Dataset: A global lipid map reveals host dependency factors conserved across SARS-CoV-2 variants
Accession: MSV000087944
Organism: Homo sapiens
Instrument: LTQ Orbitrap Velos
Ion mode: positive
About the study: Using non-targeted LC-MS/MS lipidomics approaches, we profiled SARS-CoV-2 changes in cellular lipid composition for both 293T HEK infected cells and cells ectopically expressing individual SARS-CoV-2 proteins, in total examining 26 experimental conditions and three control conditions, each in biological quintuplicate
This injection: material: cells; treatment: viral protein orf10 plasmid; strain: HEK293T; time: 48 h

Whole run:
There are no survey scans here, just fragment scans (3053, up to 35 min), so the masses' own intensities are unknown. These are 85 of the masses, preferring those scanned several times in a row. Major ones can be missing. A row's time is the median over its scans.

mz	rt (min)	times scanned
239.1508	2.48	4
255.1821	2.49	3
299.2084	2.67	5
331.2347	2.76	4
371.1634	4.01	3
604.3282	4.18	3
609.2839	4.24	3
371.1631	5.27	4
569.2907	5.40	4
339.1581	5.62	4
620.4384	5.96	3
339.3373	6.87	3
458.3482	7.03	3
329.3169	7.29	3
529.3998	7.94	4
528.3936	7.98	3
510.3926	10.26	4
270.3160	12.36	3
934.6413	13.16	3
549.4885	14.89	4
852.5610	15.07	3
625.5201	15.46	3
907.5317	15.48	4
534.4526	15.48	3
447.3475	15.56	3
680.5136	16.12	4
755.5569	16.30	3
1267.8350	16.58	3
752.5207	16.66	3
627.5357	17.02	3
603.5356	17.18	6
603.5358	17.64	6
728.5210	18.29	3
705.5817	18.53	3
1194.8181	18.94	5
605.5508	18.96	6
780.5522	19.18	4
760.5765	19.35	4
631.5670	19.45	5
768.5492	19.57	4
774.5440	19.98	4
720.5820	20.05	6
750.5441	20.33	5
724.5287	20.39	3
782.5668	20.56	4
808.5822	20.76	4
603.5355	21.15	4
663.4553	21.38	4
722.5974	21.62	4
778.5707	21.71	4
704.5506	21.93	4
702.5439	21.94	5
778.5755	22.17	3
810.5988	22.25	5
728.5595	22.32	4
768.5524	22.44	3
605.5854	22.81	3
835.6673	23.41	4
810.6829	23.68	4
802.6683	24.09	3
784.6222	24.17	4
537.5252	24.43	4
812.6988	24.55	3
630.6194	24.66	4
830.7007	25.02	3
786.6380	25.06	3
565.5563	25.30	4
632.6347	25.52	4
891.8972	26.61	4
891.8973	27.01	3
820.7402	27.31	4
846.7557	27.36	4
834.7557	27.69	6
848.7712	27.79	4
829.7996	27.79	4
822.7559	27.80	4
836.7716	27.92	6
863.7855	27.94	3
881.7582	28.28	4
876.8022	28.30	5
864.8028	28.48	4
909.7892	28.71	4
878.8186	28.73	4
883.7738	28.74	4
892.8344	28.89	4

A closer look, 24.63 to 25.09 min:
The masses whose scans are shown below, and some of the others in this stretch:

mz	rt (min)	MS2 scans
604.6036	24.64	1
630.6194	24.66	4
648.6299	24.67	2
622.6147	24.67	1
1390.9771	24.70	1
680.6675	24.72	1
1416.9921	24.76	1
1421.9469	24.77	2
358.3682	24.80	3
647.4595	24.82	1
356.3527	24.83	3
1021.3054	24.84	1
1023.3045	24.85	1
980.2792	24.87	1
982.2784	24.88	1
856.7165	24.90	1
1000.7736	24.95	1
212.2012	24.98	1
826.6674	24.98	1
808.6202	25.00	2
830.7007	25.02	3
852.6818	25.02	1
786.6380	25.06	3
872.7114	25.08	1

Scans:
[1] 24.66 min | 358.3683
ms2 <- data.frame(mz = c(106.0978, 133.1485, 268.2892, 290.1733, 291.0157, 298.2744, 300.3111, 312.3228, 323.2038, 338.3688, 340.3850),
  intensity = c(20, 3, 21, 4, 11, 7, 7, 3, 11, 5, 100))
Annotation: Tentative composition C22H48NO2+.

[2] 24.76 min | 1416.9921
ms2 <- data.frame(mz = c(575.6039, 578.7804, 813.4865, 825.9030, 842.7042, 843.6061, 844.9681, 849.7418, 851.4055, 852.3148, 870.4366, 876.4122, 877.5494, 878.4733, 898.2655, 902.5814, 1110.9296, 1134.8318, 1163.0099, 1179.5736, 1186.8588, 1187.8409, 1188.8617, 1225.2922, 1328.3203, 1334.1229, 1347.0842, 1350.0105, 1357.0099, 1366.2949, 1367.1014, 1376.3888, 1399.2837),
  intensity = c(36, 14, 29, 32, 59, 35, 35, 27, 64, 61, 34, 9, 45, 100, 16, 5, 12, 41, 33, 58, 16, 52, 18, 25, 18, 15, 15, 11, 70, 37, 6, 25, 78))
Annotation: Tentative composition C77H144NO17P2+.

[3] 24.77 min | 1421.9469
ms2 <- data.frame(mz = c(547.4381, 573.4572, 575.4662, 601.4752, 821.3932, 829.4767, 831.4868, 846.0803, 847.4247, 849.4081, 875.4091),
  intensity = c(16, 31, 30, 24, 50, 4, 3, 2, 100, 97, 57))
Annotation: Tentative composition C77H140NaO17P2+. This ion alone may not settle the call. Some main peaks are unassigned, so the spectrum may be mixed.

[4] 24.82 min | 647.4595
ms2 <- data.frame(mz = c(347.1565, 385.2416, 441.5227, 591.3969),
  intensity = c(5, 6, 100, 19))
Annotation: Composition C42H64O3P+; not identified further. A better scan would help confirm this. Some main peaks are unassigned, so the spectrum may be mixed.

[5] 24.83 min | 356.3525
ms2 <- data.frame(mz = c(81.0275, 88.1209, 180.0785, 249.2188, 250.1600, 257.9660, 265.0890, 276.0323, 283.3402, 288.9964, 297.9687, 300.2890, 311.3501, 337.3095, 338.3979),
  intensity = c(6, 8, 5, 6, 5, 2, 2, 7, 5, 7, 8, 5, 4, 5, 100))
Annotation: Composition C22H46NO2+; not identified further. Some main peaks are unassigned, so the spectrum may be mixed.

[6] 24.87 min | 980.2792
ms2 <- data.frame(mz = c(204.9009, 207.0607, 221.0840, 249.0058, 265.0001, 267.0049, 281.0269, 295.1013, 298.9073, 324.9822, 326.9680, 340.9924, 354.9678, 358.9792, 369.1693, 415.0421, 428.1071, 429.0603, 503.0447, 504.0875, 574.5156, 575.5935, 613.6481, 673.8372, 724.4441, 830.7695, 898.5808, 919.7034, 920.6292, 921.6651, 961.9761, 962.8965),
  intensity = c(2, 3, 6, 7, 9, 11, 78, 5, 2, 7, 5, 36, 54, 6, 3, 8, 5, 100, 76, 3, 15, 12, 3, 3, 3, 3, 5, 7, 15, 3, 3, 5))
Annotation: Likely siloxane background ion. A better scan would help confirm this.

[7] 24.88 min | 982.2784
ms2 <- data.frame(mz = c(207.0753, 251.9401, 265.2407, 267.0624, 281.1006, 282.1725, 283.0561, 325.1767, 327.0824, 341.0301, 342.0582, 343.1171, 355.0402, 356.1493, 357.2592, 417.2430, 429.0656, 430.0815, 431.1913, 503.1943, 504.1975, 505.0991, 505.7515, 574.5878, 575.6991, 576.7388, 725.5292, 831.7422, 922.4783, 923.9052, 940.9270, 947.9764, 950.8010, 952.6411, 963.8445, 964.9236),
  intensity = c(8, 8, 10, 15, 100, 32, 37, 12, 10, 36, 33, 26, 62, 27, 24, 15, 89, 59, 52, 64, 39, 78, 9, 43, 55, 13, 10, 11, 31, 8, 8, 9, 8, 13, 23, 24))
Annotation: Likely siloxane background ion. A better scan would help confirm this.

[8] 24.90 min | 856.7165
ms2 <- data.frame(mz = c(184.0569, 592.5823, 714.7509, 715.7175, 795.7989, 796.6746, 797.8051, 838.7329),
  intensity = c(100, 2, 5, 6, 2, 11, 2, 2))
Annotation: Tentative composition C50H99NO7P+. A better scan would help confirm this.

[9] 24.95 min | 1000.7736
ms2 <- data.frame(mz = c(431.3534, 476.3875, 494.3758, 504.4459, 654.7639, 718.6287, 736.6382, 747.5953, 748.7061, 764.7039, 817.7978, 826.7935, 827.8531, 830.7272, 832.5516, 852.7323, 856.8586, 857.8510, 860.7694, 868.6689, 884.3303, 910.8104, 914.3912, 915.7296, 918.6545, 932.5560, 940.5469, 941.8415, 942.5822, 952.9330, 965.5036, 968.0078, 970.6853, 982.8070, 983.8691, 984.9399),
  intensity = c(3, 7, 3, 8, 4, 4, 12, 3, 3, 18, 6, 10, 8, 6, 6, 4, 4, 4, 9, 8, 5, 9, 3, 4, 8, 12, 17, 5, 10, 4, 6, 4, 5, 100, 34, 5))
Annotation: Tentative composition C60H107NO8P+. A better scan would help confirm this.

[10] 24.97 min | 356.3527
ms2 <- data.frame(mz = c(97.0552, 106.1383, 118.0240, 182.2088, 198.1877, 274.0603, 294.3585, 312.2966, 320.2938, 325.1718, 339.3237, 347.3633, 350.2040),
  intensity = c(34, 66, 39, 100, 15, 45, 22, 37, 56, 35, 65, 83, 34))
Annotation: Composition C22H46NO2+; not identified further. Some main peaks are unassigned, so the spectrum may be mixed.

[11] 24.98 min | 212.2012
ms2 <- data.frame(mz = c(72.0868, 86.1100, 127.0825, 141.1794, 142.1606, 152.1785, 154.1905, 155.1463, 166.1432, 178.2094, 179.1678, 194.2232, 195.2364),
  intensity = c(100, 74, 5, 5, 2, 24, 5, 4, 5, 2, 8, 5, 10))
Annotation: Tentative composition C13H26NO+. A better scan would help confirm this. Some main peaks are unassigned, so the spectrum may be mixed.

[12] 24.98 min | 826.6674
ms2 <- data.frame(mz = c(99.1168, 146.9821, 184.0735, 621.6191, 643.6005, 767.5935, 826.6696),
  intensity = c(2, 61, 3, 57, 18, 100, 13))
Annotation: Likely formula C46H94NO7P ([M+Na]+, ion C46H94NNaO7P+). Class: Glycerophospholipids.
Fragment ions: m/z 146.9821 C2H5NaO4P+; m/z 621.6191 C41H81O3+; m/z 643.6005 C41H80NaO3+; m/z 767.5935 C43H85NaO7P+; m/z 826.6696 C46H94NNaO7P+ precursor

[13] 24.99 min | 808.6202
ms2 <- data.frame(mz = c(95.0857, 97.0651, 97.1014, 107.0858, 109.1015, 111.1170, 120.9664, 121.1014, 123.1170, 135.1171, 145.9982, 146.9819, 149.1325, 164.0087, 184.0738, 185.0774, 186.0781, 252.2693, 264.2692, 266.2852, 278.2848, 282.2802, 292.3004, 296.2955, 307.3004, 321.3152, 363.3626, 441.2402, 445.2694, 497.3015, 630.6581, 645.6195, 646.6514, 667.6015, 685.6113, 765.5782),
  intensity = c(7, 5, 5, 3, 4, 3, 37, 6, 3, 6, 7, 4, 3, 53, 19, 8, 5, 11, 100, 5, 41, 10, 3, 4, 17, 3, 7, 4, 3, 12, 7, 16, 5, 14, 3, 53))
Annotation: Tentative composition C47H87NO7P+. A better scan would help confirm this.
Fragment ions: m/z 95.0857 C7H11+; m/z 97.0651 C6H9O+; m/z 97.1014 C7H13+; m/z 109.1015 C8H13+; m/z 121.1014 C9H13+; m/z 135.1171 C10H15+; m/z 184.0738 C5H15NO4P+; m/z 252.2693 C17H34N+; m/z 264.2692 C18H34N+; m/z 266.2852 C18H36N+; m/z 278.2848 C19H36N+; m/z 282.2802 C18H36NO+; m/z 296.2955 C19H38NO+; m/z 307.3004 C21H39O+; m/z 363.3626 C25H47O+; m/z 441.2402 C23H38O6P+; m/z 630.6581 C43H84NO+; m/z 645.6195 C43H81O3+; m/z 646.6514 C43H84NO2+; m/z 667.6015 C45H79O3+; m/z 765.5782 C45H82O7P+

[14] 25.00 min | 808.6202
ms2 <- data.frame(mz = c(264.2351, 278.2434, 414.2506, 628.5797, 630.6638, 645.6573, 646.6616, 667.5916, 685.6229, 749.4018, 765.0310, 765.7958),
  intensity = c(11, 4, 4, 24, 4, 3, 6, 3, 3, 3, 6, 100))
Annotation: Tentative composition C47H87NO7P+. A better scan would help confirm this. Some main peaks are unassigned, so the spectrum may be mixed.

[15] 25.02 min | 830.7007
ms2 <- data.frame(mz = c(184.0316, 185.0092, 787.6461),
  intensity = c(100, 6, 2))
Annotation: Tentative composition C48H97NO7P+. A better scan would help confirm this.

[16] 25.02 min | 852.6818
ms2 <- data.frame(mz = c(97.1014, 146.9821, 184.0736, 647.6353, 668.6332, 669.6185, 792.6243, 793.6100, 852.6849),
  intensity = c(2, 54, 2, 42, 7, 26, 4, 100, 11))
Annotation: Likely formula C48H96NO7P ([M+Na]+, ion C48H96NNaO7P+). Class: Glycerophospholipids.
Fragment ions: m/z 146.9821 C2H5NaO4P+; m/z 647.6353 C43H83O3+; m/z 793.6100 C45H87NaO7P+; m/z 852.6849 C48H96NNaO7P+ precursor

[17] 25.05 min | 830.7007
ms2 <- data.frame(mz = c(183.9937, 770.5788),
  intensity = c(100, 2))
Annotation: Comes out with scan 16, and together they fit one molecule, C48H96NO7P, as [M+Na]+ there and [M+H]+ here. That would make the ion C48H97NO7P+.

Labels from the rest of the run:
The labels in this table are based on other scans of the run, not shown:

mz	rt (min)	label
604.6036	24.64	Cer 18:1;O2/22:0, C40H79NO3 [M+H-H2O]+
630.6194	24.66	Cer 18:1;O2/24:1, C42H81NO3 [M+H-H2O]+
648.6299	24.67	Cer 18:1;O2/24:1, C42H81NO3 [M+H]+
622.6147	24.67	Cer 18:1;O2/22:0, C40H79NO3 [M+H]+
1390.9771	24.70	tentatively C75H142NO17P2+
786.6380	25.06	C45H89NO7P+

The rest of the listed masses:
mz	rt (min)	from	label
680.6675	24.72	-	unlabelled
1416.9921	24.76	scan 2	tentatively C77H144NO17P2+
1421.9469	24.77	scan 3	tentatively C77H140NaO17P2+ (the spectrum may be mixed)
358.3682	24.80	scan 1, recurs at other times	tentatively C22H48NO2+ (perhaps background, or a peak's tail)
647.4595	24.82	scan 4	probably C42H64O3P+ (the spectrum may be mixed)
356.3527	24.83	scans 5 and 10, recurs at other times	probably C22H46NO2+ (the spectrum may be mixed) (perhaps background, or a peak's tail)
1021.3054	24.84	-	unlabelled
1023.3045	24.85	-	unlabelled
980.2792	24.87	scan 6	probably a siloxane background ion
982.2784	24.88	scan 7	probably a siloxane background ion
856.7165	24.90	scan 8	tentatively C50H99NO7P+
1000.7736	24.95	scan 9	tentatively C60H107NO8P+
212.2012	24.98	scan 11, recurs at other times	tentatively C13H26NO+ (the spectrum may be mixed) (perhaps background, or a peak's tail)
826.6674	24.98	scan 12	probably C46H94NO7P [M+Na]+
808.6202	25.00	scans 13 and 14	tentatively C47H87NO7P+
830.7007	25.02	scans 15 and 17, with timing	probably [M+H]+ of the molecule that gives 852.6818 (C48H96NO7P)
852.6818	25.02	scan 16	probably C48H96NO7P [M+Na]+
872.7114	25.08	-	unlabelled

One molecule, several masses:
- At 25.02 min, 2 masses probably come from one molecule, C48H96NO7P: 852.6818 [M+Na]+ and 830.7007 [M+H]+.